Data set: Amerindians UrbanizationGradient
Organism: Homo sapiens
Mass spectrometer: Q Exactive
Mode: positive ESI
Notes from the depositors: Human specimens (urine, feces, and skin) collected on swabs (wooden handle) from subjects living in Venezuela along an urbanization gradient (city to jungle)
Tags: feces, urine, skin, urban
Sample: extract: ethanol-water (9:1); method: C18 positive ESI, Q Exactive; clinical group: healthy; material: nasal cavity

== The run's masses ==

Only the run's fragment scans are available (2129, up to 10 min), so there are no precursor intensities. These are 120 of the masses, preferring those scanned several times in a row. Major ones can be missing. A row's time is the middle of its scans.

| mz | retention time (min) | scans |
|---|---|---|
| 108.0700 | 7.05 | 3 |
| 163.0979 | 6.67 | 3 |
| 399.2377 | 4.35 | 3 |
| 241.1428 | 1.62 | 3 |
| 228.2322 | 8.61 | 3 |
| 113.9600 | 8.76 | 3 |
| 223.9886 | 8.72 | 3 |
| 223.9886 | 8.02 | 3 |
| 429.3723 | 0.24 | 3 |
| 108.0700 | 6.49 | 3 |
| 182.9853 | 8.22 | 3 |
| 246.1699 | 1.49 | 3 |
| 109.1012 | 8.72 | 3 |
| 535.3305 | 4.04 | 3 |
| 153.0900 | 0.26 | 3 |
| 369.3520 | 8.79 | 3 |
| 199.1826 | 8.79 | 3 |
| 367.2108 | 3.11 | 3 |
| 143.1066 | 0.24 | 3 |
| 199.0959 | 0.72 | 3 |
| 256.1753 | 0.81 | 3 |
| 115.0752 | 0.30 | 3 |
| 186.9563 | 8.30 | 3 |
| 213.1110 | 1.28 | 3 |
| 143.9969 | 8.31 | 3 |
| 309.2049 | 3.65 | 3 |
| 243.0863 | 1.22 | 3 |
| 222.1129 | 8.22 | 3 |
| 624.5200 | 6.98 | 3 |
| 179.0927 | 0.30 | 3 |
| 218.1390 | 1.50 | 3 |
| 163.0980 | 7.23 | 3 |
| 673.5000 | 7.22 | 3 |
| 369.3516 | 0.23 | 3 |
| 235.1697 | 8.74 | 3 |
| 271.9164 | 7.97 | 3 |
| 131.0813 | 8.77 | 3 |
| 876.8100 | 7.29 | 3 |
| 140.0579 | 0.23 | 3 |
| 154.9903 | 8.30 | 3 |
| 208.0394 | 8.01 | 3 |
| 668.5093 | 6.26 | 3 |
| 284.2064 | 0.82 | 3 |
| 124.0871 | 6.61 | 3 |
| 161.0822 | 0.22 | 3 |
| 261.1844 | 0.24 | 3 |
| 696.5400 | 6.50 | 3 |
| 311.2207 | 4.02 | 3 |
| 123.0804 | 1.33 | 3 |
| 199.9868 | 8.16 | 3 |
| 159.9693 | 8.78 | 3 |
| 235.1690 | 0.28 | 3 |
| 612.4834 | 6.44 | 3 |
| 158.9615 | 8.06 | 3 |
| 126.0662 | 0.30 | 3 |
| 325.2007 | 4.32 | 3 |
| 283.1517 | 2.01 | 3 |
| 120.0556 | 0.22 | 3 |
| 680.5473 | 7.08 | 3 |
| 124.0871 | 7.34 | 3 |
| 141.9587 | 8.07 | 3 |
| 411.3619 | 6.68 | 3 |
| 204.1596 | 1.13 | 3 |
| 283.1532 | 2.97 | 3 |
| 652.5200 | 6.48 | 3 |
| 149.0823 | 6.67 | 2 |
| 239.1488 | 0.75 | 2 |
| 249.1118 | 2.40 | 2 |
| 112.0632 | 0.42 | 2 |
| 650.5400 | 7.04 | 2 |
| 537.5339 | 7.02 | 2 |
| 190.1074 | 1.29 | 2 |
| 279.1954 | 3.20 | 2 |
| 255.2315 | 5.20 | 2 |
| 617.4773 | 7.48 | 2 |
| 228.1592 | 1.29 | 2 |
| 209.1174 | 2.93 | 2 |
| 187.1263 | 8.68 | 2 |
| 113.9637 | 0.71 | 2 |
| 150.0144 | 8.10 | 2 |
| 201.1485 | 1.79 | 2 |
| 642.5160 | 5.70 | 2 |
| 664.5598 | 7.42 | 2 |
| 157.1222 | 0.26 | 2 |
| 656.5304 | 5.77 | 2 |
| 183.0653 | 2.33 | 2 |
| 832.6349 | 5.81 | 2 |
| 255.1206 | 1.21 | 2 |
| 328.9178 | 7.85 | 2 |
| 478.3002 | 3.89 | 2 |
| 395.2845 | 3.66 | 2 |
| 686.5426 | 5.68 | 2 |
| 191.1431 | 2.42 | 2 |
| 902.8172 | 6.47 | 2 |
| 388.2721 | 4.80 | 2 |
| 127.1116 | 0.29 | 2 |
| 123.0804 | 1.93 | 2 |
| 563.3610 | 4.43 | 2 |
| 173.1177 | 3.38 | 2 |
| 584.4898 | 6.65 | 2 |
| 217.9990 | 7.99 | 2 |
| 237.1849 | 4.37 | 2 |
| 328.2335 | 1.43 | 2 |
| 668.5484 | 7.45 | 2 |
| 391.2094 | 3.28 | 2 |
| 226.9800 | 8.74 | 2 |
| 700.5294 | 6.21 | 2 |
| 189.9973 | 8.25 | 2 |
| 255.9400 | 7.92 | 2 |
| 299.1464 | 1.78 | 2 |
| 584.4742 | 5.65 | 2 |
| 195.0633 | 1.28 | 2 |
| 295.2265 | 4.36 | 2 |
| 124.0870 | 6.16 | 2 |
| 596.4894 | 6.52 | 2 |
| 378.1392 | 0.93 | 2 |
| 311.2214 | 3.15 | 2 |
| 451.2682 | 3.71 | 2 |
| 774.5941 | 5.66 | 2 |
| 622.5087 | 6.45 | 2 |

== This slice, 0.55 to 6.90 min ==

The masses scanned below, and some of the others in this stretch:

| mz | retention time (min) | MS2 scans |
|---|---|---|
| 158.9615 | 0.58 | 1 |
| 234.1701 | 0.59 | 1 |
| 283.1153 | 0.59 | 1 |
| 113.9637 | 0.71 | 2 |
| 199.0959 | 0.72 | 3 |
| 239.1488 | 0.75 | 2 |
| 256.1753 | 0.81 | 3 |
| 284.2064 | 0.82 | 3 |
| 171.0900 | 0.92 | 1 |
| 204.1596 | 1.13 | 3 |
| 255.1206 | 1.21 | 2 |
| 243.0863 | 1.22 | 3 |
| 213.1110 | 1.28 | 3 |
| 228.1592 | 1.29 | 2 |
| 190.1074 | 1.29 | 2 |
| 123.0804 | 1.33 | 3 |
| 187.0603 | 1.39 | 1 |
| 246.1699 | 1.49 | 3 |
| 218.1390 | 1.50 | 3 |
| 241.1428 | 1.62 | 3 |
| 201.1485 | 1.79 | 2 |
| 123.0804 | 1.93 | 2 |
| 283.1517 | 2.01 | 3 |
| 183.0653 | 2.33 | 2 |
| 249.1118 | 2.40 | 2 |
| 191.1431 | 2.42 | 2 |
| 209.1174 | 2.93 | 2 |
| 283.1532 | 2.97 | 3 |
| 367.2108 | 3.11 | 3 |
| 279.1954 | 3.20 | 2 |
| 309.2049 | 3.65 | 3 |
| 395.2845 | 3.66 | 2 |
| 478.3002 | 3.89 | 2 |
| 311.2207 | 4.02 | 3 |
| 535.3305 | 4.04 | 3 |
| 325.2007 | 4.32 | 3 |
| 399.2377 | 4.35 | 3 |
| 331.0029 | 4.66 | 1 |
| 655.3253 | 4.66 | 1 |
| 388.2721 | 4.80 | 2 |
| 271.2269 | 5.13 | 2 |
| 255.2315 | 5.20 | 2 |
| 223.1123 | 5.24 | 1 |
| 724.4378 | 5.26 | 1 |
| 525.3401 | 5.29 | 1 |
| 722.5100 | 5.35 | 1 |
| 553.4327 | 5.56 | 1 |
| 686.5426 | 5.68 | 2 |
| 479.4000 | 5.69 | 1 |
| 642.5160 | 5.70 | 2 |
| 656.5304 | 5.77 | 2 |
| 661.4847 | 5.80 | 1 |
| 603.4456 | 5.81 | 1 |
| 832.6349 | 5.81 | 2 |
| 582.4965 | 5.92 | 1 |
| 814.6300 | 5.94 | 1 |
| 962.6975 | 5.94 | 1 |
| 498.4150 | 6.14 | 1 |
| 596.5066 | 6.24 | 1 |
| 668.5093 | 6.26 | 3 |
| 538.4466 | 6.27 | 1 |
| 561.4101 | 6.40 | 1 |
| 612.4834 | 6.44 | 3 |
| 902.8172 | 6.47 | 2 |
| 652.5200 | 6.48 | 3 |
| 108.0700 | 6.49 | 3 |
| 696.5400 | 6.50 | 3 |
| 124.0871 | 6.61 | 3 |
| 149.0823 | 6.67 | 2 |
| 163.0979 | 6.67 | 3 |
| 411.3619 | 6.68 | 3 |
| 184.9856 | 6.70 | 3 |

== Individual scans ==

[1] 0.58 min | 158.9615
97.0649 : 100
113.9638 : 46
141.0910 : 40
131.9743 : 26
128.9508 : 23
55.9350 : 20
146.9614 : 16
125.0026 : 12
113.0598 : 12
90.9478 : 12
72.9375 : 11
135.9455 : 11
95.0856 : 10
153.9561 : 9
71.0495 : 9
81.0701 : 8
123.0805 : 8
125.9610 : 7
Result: Reads as salt cluster ion. (p = 0.80)

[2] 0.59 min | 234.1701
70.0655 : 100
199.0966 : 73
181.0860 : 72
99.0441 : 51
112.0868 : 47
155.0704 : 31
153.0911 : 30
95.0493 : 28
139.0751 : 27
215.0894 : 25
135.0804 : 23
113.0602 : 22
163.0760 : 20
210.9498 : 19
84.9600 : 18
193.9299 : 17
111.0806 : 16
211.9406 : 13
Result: Ion formula probably C11H24NO4+. A better scan would help confirm this.

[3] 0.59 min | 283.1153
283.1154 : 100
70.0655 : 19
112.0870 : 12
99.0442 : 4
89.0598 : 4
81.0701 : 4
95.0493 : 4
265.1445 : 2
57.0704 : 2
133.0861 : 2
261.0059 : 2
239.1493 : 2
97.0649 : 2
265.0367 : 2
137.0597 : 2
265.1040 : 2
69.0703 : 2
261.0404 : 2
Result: Candidate ion formulas, none certain: C10H15N6O4+, score 0.73. If right, neutral C10H14N6O4, [M+H]+. Under C10H15N6O4+: fragment formulas: 265.1040 C10H13N6O3+, 112.0870 C5H10N3+, 99.0442 C5H7O2+, 97.0649 C6H9O+, 95.0493 C6H7O+, 89.0598 C4H9O2+, 81.0701 C6H9+, 70.0655 C4H8N+, 69.0703 C5H9+, 57.0704 C4H9+. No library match.

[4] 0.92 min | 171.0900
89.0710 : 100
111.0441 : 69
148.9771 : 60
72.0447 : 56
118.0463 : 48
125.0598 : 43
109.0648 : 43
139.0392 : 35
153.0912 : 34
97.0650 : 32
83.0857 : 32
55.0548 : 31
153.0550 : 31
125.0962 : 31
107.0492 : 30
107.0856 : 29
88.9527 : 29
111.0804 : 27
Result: By mass alone: 125.0598 C7H9O2+, 111.0804 C7H11O+, 111.0441 C6H7O2+, 109.0648 C7H9O+, 107.0856 C8H11+, 97.0650 C6H9O+, 72.0447 C3H6NO+, 55.0548 C4H7+. Formula: undetermined. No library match.

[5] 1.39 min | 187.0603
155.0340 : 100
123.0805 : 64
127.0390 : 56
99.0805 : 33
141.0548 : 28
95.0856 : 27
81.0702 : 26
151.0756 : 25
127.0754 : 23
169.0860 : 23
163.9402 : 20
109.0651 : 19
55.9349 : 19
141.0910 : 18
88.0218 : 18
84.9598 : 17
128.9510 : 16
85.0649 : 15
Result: Ion C8H11O5+, likely [M+H]+ of C8H10O5; structure open. (p = 0.77).
Peaks: 155.0340 C7H7O4+ loss of CH4O; 141.0548 C7H9O3+ loss of CH2O2; 127.0390 C6H7O3+ loss of C2H4O2; 109.0651 C7H9O+ loss of CH2O4; 99.0805 C6H11O+ loss of C2O4; 85.0649 C5H9O+; 81.0702 C6H9+

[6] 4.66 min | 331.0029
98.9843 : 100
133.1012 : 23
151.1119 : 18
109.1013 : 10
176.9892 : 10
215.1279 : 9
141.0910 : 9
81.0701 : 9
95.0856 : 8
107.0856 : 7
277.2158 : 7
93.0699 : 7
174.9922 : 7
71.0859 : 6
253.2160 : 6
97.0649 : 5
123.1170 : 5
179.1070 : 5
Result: By mass alone: 109.1013 C8H13+, 107.0856 C8H11+, 97.0649 C6H9O+, 95.0856 C7H11+, 93.0699 C7H9+, 81.0701 C6H9+, 71.0859 C5H11+. Formula: undetermined. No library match.

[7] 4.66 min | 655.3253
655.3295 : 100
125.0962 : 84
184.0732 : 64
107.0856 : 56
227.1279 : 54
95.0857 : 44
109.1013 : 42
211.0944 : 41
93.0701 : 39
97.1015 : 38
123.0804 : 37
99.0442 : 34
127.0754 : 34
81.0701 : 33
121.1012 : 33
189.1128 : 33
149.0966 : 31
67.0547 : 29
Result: By mass alone: 149.0966 C10H13O+, 127.0754 C7H11O2+, 109.1013 C8H13+, 107.0856 C8H11+, 99.0442 C5H7O2+, 97.1015 C7H13+, 95.0857 C7H11+, 93.0701 C7H9+, 81.0701 C6H9+, 67.0547 C5H7+. Candidate ion formulas, none certain: C40H47O8+, score 0.26; C38H48NaO8+, score 0.11. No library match.

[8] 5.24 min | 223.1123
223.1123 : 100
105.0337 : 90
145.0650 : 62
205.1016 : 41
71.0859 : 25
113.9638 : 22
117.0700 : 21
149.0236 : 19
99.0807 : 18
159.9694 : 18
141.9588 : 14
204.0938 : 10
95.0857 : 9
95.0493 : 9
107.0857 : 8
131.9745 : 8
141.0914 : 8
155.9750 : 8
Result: Composition C16H15O+; not identified further. (p = 0.96).
Ranked candidates for C16H14O [M+H]+: 3-(4-methylphenyl)-1-phenylprop-2-en-1-one, Cc1ccc(C=CC(=O)c2ccccc2)cc1, p=19%; Dypnone, CC(=CC(=O)c1ccccc1)c1ccccc1, p=14%; something else, p=67%
Peaks: 223.1123 C16H15O+ precursor; 205.1016 C16H13+ loss of H2O; 204.0938 C16H12+•; 145.0650 C10H9O+ loss of C6H6; 117.0700 C9H9+; 107.0857 C8H11+; 105.0337 C7H5O+; 95.0493 C6H7O+

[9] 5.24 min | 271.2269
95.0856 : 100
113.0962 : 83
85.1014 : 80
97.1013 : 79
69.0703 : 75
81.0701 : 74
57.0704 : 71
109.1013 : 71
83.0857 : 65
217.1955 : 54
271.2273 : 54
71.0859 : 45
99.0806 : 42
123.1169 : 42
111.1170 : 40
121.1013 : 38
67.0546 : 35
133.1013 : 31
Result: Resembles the [M+H-H2O]+ spectrum of 9,10-Dihydroxystearic acid (CCCCCCCCC(O)C(O)CCCCCCCC(=O)O, m/z 299.2581); the precursor differs by -C2H4. Ion formula C16H31O3+. The formula is firmer than the structure.
Peaks: 271.2273 C16H31O3+ precursor; 217.1955 C16H25+ loss of 3 H2O; 123.1169 C9H15+; 113.0962 C7H13O+; 111.1170 C8H15+; 109.1013 C8H13+; 97.1013 C7H13+; 95.0856 C7H11+; 85.1014 C6H13+; 83.0857 C6H11+; 81.0701 C6H9+; 71.0859 C5H11+; 69.0703 C5H9+; 67.0546 C5H7+; 57.0704 C4H9+

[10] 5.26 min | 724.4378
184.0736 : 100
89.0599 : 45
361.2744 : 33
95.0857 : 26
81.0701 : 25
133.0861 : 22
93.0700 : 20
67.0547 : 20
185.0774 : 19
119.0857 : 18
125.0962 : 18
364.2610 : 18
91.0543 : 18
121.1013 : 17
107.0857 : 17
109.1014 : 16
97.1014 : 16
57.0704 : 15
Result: By mass alone: 119.0857 C9H11+, 109.1014 C8H13+, 107.0857 C8H11+, 97.1014 C7H13+, 95.0857 C7H11+, 93.0700 C7H9+, 91.0543 C7H7+, 89.0599 C4H9O2+, 81.0701 C6H9+, 67.0547 C5H7+, 57.0704 C4H9+. Commonly read as 91.0543 (benzyl or tropylium), 89.0599 (polyethylene glycol unit), though other structures fit. Candidate ion formulas, none certain: C37H62N3O11+, score 0.16. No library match.

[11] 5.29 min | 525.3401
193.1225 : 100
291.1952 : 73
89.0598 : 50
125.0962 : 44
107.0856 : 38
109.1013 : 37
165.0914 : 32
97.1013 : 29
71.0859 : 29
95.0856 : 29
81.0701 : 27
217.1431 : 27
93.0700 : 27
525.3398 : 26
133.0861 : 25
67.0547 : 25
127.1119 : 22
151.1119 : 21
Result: Candidate ion formulas, none certain: C29H49O8+, score 0.63. Under C29H49O8+: fragments: 291.1952 C18H27O3+, 217.1431 C11H21O4+, 193.1225 C12H17O2+, 165.0914 C10H13O2+, 151.1119 C10H15O+, 127.1119 C8H15O+, 109.1013 C8H13+, 107.0856 C8H11+, 97.1013 C7H13+, 95.0856 C7H11+, 93.0700 C7H9+, 81.0701 C6H9+, 71.0859 C5H11+, 67.0547 C5H7+. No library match.

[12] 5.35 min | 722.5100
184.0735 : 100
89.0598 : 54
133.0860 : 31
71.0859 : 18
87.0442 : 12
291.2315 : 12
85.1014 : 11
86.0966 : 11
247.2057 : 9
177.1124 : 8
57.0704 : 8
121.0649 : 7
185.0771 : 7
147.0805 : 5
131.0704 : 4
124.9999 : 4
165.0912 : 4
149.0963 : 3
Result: Precursor ion composition C41H73NO7P+; no structure assigned.
Peaks: 291.2315 C19H31O2+; 247.2057 C17H27O+; 184.0735 C5H15NO4P+; 165.0912 C10H13O2+; 147.0805 C10H11O+; 131.0704 C6H11O3+; 124.9999 C2H6O4P+; 121.0649 C8H9O+; 87.0442 C4H7O2+; 86.0966 C5H12N+; 85.1014 C6H13+; 71.0859 C5H11+; 57.0704 C4H9+

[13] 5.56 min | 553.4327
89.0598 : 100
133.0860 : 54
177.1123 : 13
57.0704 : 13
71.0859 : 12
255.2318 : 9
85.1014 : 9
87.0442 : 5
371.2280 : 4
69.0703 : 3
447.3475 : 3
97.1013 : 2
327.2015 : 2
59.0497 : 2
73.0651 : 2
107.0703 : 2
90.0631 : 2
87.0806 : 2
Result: Ion C29H61O9+, likely [M+H]+ of C29H60O9; structure open. (p = 0.98).
Ranked candidates for C29H60O9 [M+H]+: CCCCCCCCCCCCCOCCOCCOCCOCCOCCOCCOCCOCCO, p=27%; CCCCCCC(C)CCCCCOCCOCCOCCOCCOCCOCCOCCOCCO (in silico), p=3%; something else, p=70%
Peaks: 255.2318 C16H31O2+; 177.1123 C8H17O4+; 89.0598 C4H9O2+; 87.0442 C4H7O2+; 85.1014 C6H13+; 71.0859 C5H11+; 57.0704 C4H9+

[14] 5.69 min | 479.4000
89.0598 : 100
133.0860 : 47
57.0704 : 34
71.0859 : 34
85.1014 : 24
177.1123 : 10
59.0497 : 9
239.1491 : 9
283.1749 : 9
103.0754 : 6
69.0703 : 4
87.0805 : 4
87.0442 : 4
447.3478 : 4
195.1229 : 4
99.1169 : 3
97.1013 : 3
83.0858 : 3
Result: By mass alone: 103.0754 C5H11O2+, 89.0598 C4H9O2+, 85.1014 C6H13+, 71.0859 C5H11+, 59.0497 C3H7O+, 57.0704 C4H9+. Commonly read as 89.0598 (polyethylene glycol unit), though other structures fit. Formula: undetermined. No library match.

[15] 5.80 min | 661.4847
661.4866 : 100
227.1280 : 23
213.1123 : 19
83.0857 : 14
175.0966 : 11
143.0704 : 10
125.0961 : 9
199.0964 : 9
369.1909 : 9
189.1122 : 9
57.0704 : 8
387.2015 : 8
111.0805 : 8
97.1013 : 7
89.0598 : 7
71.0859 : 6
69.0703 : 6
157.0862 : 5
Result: Ion C34H70NaO10+, likely [M+Na]+ of C34H70O10; structure open. This ion alone may not settle the call. (p = 0.92).
Peaks: 661.4866 C34H70NaO10+ precursor; 227.1280 C12H19O4+; 213.1123 C11H17O4+; 199.0964 C10H15O4+; 189.1122 C9H17O4+; 175.0966 C8H15O4+; 157.0862 C8H13O3+; 143.0704 C7H11O3+; 111.0805 C7H11O+; 97.1013 C7H13+; 83.0857 C6H11+; 71.0859 C5H11+; 69.0703 C5H9+; 57.0704 C4H9+

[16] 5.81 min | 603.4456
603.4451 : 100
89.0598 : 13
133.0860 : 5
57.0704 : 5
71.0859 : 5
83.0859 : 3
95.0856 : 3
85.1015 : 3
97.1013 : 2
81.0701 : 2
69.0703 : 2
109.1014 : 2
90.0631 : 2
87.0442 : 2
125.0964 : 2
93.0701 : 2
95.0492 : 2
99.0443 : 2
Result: [M+Na]+ of C31H64O9; a weak lead is CCCCCCCCCCCCCCCOCCOCCOCCOCCOCCOCCOCCOCCO or something close to it. This ion alone may not settle the call. (p = 0.55).
Peaks: 603.4451 C31H64NaO9+ precursor; 109.1014 C8H13+; 99.0443 C5H7O2+; 97.1013 C7H13+; 95.0856 C7H11+; 95.0492 C6H7O+; 93.0701 C7H9+; 87.0442 C4H7O2+; 85.1015 C6H13+; 83.0859 C6H11+; 81.0701 C6H9+; 71.0859 C5H11+; 69.0703 C5H9+; 57.0704 C4H9+

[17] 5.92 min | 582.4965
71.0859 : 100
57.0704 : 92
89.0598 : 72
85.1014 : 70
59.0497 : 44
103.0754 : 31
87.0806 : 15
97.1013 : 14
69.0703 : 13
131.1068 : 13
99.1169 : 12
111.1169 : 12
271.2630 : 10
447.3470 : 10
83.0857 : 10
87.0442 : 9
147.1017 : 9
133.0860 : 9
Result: Ion C31H68NO8+, likely [M+NH4]+ of C31H64O8; structure open. (p = 0.96). Likely class: Organooxygen compounds.
Ranked candidates for C31H64O8 [M+NH4]+: CCCCCCCCCCCCCOCC(C)OCC(C)OCC(C)OCC(C)OCCOCCOCCO, p=11%; CCCCCCCCCCCCCOCCOCC(C)OCC(C)OCC(C)OCC(C)OCCOCCO (in silico), p=9%; something else, p=80%
Peaks: 271.2630 C17H35O2+; 147.1017 C7H15O3+; 131.1068 C7H15O2+; 111.1169 C8H15+; 103.0754 C5H11O2+; 99.1169 C7H15+; 97.1013 C7H13+; 87.0806 C5H11O+; 87.0442 C4H7O2+; 85.1014 C6H13+; 83.0857 C6H11+; 71.0859 C5H11+; 69.0703 C5H9+; 59.0497 C3H7O+; 57.0704 C4H9+

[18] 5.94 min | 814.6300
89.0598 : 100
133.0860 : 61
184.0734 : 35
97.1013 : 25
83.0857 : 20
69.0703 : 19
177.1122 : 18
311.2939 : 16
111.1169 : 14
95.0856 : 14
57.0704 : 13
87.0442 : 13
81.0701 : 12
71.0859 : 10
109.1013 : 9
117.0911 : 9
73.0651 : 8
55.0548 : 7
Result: By mass alone: 117.0911 C6H13O2+, 111.1169 C8H15+, 109.1013 C8H13+, 97.1013 C7H13+, 95.0856 C7H11+, 89.0598 C4H9O2+, 87.0442 C4H7O2+, 83.0857 C6H11+, 81.0701 C6H9+, 73.0651 C4H9O+, 71.0859 C5H11+, 69.0703 C5H9+, 57.0704 C4H9+, 55.0548 C4H7+. Commonly read as 89.0598 (polyethylene glycol unit), though other structures fit. Formula: undetermined. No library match.

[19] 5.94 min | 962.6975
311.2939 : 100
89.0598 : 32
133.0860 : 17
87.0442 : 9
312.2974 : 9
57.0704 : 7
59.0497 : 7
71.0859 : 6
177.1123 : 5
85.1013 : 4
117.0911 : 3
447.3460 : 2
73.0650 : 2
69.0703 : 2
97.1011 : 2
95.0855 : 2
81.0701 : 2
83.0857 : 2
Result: Ion C48H100NO17+, likely [M+NH4]+ of C48H96O17; structure open. (p = 0.93).
Ranked candidates for C48H96O17 [M+NH4]+: CCCCCCCCCCCCCCCCCC(=O)OCCOCCOCCOCCOCCOCCOCCOCCOCCOCCOCCOCCOCCOCCOCCO (in silico), p=20%; something else, p=80%
Peaks: 311.2939 C20H39O2+; 177.1123 C8H17O4+; 89.0598 C4H9O2+; 87.0442 C4H7O2+; 71.0859 C5H11+; 59.0497 C3H7O+; 57.0704 C4H9+

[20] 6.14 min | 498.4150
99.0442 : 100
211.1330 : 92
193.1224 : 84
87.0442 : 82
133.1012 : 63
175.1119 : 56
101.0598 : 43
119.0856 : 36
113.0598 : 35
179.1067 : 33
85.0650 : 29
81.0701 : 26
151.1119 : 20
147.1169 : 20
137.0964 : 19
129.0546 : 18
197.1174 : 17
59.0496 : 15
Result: The ion is best explained as C29H56NO5+.
Peaks: 211.1330 C12H19O3+; 197.1174 C11H17O3+; 193.1224 C12H17O2+; 179.1067 C11H15O2+; 175.1119 C12H15O+; 151.1119 C10H15O+; 147.1169 C11H15+; 137.0964 C9H13O+; 129.0546 C6H9O3+; 119.0856 C9H11+; 113.0598 C6H9O2+; 101.0598 C5H9O2+; 99.0442 C5H7O2+; 87.0442 C4H7O2+; 85.0650 C5H9O+; 81.0701 C6H9+; 59.0496 C3H7O+

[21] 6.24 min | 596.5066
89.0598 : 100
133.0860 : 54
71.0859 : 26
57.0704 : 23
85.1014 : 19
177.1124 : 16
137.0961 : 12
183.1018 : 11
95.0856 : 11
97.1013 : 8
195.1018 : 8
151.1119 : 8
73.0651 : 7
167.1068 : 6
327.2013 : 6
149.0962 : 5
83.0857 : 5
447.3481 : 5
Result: Ion C32H70NO8+, likely [M+NH4]+ of C32H66O8; structure open. (p = 0.94).
Ranked candidates for C32H66O8 [M+NH4]+: CCCCCCCCCCCCCCCCCCOCCOCCOCCOCCOCCOCCOCCO, p=51%; something else, p=49%
Peaks: 327.2013 C14H31O8+; 195.1018 C11H15O3+; 183.1018 C10H15O3+; 167.1068 C10H15O2+; 151.1119 C10H15O+; 149.0962 C10H13O+; 137.0961 C9H13O+; 97.1013 C7H13+; 95.0856 C7H11+; 85.1014 C6H13+; 83.0857 C6H11+; 73.0651 C4H9O+; 71.0859 C5H11+; 57.0704 C4H9+

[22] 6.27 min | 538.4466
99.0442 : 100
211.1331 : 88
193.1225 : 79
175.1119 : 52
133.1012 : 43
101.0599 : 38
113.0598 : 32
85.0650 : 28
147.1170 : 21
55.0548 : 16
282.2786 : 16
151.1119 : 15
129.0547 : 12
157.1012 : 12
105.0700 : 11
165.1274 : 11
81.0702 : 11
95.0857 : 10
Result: Ion formula probably C32H60NO5+. (p = 0.86).
Peaks: 282.2786 C18H36NO+; 211.1331 C12H19O3+; 193.1225 C12H17O2+; 175.1119 C12H15O+; 165.1274 C11H17O+; 157.1012 C12H13+; 151.1119 C10H15O+; 147.1170 C11H15+; 129.0547 C6H9O3+; 113.0598 C6H9O2+; 105.0700 C8H9+; 101.0599 C5H9O2+; 99.0442 C5H7O2+; 95.0857 C7H11+; 85.0650 C5H9O+; 81.0702 C6H9+; 55.0548 C4H7+

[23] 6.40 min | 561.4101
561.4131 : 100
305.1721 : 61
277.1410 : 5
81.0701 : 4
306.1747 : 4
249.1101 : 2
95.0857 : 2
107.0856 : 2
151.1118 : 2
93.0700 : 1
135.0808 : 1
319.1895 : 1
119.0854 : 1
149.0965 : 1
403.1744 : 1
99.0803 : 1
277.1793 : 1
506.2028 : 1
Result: Ion C32H58NaO6+, likely [M+Na]+ of C32H58O6; structure open. (p = 0.98).
Peaks: 561.4131 C32H58NaO6+ precursor; 305.1721 C16H26NaO4+; 277.1410 C14H22NaO4+; 81.0701 C6H9+

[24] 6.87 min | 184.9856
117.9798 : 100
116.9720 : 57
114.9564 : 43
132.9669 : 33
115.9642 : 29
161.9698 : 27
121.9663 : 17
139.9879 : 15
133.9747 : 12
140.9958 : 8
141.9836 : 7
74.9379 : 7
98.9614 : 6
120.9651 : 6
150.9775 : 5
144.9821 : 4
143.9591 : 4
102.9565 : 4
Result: Reads as inorganic or metal-containing ion. (p = 0.80)

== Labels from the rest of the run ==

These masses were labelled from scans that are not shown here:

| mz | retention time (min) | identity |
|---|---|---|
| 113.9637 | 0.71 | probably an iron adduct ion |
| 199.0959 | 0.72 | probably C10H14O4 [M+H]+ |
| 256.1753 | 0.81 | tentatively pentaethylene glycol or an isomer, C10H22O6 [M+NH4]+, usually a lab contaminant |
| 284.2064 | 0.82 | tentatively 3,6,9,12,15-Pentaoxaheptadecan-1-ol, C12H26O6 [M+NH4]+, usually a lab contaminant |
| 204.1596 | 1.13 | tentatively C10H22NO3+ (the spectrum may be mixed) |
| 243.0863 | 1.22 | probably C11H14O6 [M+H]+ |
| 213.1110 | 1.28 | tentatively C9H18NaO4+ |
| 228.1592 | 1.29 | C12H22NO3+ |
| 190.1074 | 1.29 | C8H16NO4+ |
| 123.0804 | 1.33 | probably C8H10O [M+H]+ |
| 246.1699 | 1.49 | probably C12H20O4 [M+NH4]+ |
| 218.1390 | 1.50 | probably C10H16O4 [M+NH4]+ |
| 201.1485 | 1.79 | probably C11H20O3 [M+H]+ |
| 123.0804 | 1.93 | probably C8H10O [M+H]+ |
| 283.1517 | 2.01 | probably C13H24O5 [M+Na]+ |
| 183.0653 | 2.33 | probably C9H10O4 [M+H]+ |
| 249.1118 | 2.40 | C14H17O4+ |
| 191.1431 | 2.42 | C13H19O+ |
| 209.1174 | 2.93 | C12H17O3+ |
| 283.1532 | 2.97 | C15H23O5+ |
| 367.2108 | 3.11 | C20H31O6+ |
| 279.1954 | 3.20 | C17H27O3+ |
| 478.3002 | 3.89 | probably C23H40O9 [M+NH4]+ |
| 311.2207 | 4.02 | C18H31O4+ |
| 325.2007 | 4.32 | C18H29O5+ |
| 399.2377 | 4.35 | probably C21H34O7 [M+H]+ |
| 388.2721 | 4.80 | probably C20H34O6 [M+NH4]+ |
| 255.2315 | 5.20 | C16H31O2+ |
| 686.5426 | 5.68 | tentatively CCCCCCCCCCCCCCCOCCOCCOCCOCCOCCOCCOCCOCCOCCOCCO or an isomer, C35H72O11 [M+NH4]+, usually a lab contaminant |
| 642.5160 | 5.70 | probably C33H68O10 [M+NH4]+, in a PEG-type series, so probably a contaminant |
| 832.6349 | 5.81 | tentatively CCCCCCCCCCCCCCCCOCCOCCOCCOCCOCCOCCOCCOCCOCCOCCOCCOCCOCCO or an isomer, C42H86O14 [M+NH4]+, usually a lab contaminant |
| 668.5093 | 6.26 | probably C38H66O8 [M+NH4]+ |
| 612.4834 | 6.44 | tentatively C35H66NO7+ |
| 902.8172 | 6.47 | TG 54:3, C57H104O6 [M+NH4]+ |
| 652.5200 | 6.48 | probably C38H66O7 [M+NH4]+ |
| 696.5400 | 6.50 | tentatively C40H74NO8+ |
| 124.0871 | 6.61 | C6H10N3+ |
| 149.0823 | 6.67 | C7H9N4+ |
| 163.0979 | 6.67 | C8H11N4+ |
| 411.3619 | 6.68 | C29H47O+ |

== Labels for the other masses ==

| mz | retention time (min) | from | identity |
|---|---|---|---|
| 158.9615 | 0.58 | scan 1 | probably a salt cluster ion |
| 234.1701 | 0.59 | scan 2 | tentatively C11H24NO4+ |
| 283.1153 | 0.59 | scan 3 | unlabelled |
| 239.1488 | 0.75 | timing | probably [M+H]+ of the molecule that gives 256.1753 (tentatively pentaethylene glycol or an isomer), usually a lab contaminant |
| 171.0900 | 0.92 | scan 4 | unlabelled |
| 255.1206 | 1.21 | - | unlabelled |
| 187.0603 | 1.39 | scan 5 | probably C8H10O5 [M+H]+ |
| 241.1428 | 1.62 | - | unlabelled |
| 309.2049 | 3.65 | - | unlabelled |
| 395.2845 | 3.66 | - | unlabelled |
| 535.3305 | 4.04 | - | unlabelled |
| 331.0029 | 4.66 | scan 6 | unlabelled |
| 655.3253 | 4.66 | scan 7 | unlabelled |
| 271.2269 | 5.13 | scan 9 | C16H31O3+ |
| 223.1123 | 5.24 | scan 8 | C16H15O+ |
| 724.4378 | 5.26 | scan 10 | unlabelled |
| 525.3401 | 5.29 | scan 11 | unlabelled |
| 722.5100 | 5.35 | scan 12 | C41H73NO7P+ |
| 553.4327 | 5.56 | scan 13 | probably C29H60O9 [M+H]+ |
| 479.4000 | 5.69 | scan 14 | unlabelled |
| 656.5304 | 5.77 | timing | probably [M+NH4]+ of the molecule that gives 661.4847 (C34H70O10) |
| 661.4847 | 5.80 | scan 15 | probably C34H70O10 [M+Na]+ |
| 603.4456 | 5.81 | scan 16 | tentatively CCCCCCCCCCCCCCCOCCOCCOCCOCCOCCOCCOCCOCCO or an isomer, C31H64O9 [M+Na]+, usually a lab contaminant |
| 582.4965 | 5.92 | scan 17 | probably C31H64O8 [M+NH4]+, in a PEG-type series, so probably a contaminant |
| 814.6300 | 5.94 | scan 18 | unlabelled |
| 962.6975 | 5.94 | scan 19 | probably C48H96O17 [M+NH4]+ |
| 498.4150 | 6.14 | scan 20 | C29H56NO5+ |
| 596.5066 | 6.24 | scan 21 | probably C32H66O8 [M+NH4]+ |
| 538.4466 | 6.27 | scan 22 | tentatively C32H60NO5+ |
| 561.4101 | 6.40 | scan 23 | probably C32H58O6 [M+Na]+ |
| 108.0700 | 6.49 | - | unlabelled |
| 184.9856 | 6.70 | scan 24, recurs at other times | probably an inorganic or metal-containing ion (perhaps background, or a peak's tail) |

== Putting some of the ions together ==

- At 0.81 min, 2 masses probably come from one molecule, tentatively pentaethylene glycol or an isomer (C10H22O6), usually a lab contaminant: 256.1753 [M+NH4]+ and 239.1488 [M+H]+.
- At 5.80 min, 2 masses probably come from one molecule, C34H70O10: 661.4847 [M+Na]+ and 656.5304 [M+NH4]+.